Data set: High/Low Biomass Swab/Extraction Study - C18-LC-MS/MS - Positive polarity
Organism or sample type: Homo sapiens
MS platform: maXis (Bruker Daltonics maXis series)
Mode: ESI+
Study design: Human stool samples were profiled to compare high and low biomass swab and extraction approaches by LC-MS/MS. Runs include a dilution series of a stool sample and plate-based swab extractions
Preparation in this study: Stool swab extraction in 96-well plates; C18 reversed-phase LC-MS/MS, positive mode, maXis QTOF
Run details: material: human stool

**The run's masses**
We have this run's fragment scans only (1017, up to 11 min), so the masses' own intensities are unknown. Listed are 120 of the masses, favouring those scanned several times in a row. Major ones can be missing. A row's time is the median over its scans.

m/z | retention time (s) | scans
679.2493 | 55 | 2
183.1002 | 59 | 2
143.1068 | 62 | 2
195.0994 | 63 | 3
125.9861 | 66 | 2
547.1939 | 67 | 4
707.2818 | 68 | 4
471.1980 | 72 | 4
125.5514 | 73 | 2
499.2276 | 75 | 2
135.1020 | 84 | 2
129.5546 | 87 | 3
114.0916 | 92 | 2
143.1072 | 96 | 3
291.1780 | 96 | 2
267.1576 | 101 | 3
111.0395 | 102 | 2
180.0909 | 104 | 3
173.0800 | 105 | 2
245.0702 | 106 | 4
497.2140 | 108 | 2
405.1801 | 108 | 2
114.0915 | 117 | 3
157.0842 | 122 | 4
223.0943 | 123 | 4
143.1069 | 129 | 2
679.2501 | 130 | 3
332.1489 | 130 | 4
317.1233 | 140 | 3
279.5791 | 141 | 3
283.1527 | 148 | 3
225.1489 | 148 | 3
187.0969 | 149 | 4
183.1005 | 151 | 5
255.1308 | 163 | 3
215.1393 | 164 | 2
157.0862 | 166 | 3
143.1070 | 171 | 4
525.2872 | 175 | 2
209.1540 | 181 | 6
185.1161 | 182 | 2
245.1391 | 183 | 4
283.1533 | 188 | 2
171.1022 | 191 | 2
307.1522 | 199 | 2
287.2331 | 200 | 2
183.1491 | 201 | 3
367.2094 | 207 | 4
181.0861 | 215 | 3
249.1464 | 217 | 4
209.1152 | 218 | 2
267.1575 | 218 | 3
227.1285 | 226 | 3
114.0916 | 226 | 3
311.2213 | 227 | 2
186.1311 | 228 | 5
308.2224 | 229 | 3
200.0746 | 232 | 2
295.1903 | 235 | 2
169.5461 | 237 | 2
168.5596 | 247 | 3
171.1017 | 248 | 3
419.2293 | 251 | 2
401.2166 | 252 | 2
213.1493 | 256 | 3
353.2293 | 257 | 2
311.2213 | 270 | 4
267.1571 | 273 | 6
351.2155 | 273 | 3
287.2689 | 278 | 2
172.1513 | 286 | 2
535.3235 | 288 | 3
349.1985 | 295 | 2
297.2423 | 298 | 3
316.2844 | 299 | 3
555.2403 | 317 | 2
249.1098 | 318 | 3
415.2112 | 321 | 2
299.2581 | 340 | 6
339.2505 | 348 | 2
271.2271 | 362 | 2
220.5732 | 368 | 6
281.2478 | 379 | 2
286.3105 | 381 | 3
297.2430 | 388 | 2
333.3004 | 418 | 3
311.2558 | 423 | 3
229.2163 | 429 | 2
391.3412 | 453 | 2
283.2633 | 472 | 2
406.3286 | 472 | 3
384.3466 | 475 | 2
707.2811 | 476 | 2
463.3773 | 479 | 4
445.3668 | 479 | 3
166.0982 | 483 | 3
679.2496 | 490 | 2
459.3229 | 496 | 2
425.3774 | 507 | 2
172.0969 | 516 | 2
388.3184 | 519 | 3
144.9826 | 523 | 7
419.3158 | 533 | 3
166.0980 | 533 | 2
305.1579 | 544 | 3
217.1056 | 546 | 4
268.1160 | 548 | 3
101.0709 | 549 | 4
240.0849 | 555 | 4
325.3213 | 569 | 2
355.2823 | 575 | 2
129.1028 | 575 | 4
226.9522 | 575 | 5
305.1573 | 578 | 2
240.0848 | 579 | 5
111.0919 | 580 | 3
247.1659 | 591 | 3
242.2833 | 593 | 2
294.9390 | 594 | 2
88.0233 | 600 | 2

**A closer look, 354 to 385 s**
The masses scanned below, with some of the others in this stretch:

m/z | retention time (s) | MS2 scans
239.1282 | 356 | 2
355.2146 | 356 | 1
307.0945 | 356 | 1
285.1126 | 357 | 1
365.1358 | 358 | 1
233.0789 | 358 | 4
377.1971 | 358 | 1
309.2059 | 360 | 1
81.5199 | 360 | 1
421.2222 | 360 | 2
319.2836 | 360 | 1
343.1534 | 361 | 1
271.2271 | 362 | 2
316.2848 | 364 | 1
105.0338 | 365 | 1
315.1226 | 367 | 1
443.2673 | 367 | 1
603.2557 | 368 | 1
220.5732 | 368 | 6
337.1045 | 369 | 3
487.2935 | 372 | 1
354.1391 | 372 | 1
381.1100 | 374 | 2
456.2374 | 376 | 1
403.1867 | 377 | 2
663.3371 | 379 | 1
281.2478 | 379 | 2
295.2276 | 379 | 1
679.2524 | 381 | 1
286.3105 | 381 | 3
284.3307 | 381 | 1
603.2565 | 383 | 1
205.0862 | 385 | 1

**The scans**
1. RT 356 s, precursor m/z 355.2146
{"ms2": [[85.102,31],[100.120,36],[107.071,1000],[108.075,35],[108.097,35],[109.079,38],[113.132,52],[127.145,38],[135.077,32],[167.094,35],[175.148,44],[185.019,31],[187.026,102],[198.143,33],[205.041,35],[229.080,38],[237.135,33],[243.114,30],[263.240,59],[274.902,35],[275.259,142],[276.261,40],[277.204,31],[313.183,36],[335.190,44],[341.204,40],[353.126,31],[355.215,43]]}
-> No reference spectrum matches. Formula: undetermined. Precursor loses SO3 to 275.259. Small ions: 113.132 C8H17+.

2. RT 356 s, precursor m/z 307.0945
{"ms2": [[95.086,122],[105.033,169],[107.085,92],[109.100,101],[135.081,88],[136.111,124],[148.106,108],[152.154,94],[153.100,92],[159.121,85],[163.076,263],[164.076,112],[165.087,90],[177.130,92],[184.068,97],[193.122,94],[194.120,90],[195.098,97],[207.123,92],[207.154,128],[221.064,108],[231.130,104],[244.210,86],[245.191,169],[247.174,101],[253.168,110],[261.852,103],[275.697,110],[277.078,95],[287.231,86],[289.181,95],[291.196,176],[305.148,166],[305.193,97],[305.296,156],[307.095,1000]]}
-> Tentative composition C17H16NaO4+. A better scan would help confirm this.

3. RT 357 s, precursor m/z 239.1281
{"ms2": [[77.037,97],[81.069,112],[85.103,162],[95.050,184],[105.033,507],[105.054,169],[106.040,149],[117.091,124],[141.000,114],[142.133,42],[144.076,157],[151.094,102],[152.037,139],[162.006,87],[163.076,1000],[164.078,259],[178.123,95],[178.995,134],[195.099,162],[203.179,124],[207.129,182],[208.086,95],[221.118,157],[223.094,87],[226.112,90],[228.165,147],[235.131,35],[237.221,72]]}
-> C13H19O4+; most likely C13H18O4 as [M+H]+. No structure assigned. Likely class: Benzene and substituted derivatives.
Structure candidates for C13H18O4 [M+H]+, most likely first: 1-(2-hydroxypropoxy)propan-2-yl benzoate, CC(O)COCC(C)OC(=O)c1ccccc1 19%; (2,4-dihydroxy-3-methylpentyl) benzoate, CC(O)C(C)C(O)COC(=O)c1ccccc1 4%; other 77%
Peak formulas, by exact mass: 221.118 C13H17O3+ (H2O lost); 163.076 C10H11O2+ (C3H8O2 lost); 117.091 C6H13O2+; 105.054 C4H9O3+; 105.033 C7H5O+; 95.050 C6H7O+; 81.069 C6H9+; 77.037 C6H5+

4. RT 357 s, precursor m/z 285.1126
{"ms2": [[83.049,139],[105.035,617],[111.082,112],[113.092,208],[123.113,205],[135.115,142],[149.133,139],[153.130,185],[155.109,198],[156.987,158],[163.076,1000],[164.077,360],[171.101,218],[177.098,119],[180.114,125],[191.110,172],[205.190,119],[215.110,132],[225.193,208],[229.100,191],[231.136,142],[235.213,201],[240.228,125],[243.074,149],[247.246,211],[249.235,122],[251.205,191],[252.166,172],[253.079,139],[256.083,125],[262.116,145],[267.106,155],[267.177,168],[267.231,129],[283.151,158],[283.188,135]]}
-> C17H17O4+; most likely C17H16O4 as [M+H]+. No structure assigned. Much of the strong signal is not assigned to this ion.

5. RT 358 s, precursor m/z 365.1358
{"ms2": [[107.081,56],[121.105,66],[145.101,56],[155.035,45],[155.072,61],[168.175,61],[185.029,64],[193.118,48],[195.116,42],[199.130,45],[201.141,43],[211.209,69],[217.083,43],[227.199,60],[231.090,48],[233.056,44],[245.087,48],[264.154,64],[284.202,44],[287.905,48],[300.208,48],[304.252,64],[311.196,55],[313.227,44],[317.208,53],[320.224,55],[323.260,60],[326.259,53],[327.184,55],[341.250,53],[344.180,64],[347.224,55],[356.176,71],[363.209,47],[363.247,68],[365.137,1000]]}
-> Tentative composition C20H22NaO5+. This ion alone may not settle the call.

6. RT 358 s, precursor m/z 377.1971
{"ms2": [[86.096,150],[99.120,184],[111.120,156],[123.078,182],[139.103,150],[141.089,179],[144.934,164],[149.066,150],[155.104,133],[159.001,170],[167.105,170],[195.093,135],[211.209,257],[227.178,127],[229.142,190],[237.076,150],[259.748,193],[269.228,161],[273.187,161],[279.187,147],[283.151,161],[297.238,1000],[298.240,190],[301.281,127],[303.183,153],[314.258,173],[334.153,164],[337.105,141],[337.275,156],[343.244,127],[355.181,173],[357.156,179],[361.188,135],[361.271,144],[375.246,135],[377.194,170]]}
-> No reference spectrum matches. Formula: undetermined. Precursor loses SO3 to 297.238. Small ions: 86.096 C5H12N+.

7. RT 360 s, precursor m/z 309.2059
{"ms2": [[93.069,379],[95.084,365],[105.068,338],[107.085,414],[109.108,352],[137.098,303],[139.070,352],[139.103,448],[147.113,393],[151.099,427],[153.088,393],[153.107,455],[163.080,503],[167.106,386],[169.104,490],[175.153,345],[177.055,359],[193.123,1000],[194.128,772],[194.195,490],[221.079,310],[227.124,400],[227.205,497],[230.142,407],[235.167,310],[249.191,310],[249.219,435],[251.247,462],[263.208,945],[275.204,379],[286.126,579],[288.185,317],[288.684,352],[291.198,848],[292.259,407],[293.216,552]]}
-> Tentative composition C18H29O4+. Much of the strong signal is not assigned to this ion.

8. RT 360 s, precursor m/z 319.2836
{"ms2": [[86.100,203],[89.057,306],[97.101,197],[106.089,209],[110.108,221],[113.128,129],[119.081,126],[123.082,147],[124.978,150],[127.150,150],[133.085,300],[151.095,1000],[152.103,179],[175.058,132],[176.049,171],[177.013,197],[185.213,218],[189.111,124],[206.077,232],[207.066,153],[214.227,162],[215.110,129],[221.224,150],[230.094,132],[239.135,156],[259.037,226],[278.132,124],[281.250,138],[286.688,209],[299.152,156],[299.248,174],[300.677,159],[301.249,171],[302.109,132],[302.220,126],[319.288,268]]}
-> Tentative composition C18H39O4+. A better scan would help confirm this. Much of the strong signal is not assigned to this ion.

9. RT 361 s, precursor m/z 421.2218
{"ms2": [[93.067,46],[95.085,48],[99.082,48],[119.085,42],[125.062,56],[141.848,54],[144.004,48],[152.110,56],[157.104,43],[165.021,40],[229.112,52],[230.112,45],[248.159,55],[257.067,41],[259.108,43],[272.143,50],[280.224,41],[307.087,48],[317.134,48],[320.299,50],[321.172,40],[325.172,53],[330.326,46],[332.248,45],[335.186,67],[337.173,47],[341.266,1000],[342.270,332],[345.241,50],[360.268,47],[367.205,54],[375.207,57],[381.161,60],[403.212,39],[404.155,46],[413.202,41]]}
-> C18H38NaO7S+; most likely C18H38O7S as [M+Na]+. No structure assigned. A better scan would help confirm this.
Structure candidates for C18H38O7S [M+Na]+, most likely first: 2-[2-(2-dodecoxyethoxy)ethoxy]ethyl hydrogen sulfate, CCCCCCCCCCCCOCCOCCOCCOS(=O)(=O)O 33%; other 67%
Peak formulas, by exact mass: 341.266 C18H38NaO4+ (SO3 lost); 321.172 C15H29O5S+; 257.067 C8H17O7S+; 165.021 C5H9O4S+; 157.104 C9H17S+; 119.085 C9H11+; 95.085 C7H11+

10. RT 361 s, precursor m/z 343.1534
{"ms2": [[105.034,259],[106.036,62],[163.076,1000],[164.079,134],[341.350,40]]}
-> [M+H]+ of C20H22O5; a weak lead is Di(propylene glycol) dibenzoate, CC(COCC(C)OC(=O)c1ccccc1)OC(=O)c1ccccc1 or something close to it. A better scan would help confirm this.
Structure candidates for C20H22O5 [M+H]+, most likely first: Di(propylene glycol) dibenzoate, CC(COCC(C)OC(=O)c1ccccc1)OC(=O)c1ccccc1 35%; 3-(3-benzoyloxypropoxy)propyl benzoate, O=C(OCCCOCCCOC(=O)c1ccccc1)c1ccccc1 5%; 2-(2-benzoyloxypropoxy)propyl benzoate, CC(COC(=O)c1ccccc1)OCC(C)OC(=O)c1ccccc1 5%; other 55%
Peak formulas, by exact mass: 163.076 C10H11O2+; 105.034 C7H5O+

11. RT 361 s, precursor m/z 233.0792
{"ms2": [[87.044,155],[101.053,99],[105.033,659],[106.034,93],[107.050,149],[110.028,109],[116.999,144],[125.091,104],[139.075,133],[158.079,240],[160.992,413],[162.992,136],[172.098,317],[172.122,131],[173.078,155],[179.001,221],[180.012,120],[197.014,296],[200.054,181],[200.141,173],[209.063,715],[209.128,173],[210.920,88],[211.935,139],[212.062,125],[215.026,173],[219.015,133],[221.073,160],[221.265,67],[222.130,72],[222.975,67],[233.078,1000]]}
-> Ion formula C11H14NaO4+; adduct and structure open. This ion alone may not settle the call. Much of the strong signal is not assigned to this ion.

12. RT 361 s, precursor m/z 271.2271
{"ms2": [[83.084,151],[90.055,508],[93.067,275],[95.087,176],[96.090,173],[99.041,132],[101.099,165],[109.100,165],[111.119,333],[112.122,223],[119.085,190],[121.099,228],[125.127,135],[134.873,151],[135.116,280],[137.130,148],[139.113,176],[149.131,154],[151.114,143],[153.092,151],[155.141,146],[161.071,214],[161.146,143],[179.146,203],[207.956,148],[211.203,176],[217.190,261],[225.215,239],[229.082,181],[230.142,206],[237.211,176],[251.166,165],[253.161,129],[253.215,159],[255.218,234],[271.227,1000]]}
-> Tentative composition C16H31O3+. Much of the strong signal is not assigned to this ion.

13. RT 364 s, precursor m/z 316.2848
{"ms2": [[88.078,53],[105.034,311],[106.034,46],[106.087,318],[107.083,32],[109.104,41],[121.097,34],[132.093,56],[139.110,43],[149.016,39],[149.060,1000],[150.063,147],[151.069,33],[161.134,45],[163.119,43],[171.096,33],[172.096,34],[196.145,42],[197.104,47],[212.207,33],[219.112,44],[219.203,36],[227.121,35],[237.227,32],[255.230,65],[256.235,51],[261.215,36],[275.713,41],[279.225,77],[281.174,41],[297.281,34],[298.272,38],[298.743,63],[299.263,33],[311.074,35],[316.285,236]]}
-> Tentative composition C18H38NO3+.

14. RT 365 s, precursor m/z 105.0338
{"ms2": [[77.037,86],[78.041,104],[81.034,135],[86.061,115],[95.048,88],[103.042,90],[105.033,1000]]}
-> Tentative composition C7H5O+. A better scan would help confirm this.

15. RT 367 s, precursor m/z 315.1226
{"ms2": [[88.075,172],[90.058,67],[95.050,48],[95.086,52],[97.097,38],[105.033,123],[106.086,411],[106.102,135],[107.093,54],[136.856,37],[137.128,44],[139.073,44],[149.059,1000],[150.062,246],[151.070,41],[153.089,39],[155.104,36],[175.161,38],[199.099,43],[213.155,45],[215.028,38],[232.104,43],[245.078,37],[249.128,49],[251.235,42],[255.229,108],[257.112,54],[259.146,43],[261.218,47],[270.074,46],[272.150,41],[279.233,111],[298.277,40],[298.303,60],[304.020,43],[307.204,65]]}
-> Tentative composition C18H19O5+. A better scan would help confirm this. Much of the strong signal is not assigned to this ion.

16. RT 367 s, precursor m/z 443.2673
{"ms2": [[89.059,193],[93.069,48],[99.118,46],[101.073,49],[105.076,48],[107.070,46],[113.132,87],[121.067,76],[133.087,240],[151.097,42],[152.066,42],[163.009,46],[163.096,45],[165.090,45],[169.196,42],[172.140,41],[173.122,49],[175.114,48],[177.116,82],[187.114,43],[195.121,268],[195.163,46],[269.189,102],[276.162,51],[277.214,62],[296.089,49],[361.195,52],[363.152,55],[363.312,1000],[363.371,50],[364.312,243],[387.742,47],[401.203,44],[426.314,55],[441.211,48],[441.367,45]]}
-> [M+H]+ of C20H42O8S; a weak lead is CCCCCCCCCCCCOCCOCCOCCOCCOS(=O)(=O)O or something close to it. Likely class: Organic sulfuric acids and derivatives. A better scan would help confirm this.
Peak formulas, by exact mass: 363.312 C20H43O5+ (SO3 lost); 277.214 C18H29O2+; 187.114 C10H19OS+; 175.114 C12H15O+; 169.196 C12H25+; 165.090 C10H13O2+; 163.096 C7H15O4+; 151.097 C6H15O4+; 133.087 C6H13O3+; 113.132 C8H17+; 107.070 C4H11O3+; 99.118 C7H15+; 93.069 C7H9+; 89.059 C4H9O2+

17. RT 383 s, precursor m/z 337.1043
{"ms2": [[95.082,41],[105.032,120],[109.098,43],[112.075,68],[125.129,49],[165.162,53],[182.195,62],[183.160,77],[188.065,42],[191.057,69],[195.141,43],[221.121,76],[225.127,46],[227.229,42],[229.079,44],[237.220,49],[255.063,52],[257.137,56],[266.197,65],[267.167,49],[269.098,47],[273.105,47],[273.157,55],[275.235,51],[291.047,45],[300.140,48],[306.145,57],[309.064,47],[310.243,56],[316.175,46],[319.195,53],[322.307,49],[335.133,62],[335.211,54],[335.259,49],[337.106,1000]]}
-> Ion formula C18H18NaO5+; adduct and structure open. This ion alone may not settle the call.

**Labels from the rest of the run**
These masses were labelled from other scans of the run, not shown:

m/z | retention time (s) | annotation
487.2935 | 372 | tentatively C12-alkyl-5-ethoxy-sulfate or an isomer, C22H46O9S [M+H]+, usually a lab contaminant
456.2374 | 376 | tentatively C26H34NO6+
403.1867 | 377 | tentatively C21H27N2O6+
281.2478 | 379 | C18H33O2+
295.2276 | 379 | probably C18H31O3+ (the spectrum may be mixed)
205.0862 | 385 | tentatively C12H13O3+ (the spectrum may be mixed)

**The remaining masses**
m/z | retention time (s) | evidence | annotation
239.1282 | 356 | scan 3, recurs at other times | probably C13H18O4 [M+H]+ (perhaps background, or a peak's tail)
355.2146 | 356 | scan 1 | unassigned
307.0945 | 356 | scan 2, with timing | probably [M+Na]+ of the molecule that gives 285.1126 (C17H16O4)
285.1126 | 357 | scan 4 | probably C17H16O4 [M+H]+ (the spectrum may be mixed)
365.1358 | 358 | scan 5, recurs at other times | tentatively C20H22NaO5+ (perhaps background, or a peak's tail)
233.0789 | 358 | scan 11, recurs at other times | probably C11H14NaO4+ (the spectrum may be mixed) (perhaps background, or a peak's tail)
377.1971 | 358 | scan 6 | unassigned
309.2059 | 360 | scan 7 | tentatively C18H29O4+ (the spectrum may be mixed)
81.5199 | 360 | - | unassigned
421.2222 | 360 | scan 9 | probably C18H38O7S [M+Na]+
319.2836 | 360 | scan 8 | tentatively C18H39O4+ (the spectrum may be mixed)
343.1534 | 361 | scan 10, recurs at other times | tentatively Di(propylene glycol) dibenzoate or an isomer, C20H22O5 [M+H]+, usually a lab contaminant (perhaps background, or a peak's tail)
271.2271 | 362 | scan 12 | tentatively C16H31O3+ (the spectrum may be mixed)
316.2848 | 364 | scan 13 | tentatively C18H38NO3+
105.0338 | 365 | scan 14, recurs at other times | tentatively C7H5O+ (perhaps background, or a peak's tail)
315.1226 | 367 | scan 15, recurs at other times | tentatively C18H19O5+ (the spectrum may be mixed) (perhaps background, or a peak's tail)
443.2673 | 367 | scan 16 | tentatively CCCCCCCCCCCCOCCOCCOCCOCCOS(=O)(=O)O or an isomer, C20H42O8S [M+H]+, usually a lab contaminant
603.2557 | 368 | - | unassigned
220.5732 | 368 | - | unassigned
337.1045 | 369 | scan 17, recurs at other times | probably C18H18NaO5+ (perhaps background, or a peak's tail)
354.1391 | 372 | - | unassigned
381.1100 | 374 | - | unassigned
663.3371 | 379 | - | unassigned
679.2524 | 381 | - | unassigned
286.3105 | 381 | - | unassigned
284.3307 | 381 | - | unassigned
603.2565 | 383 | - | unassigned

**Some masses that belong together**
- At 357 s, 2 masses probably come from one molecule, C17H16O4: 285.1126 [M+H]+ and 307.0945 [M+Na]+.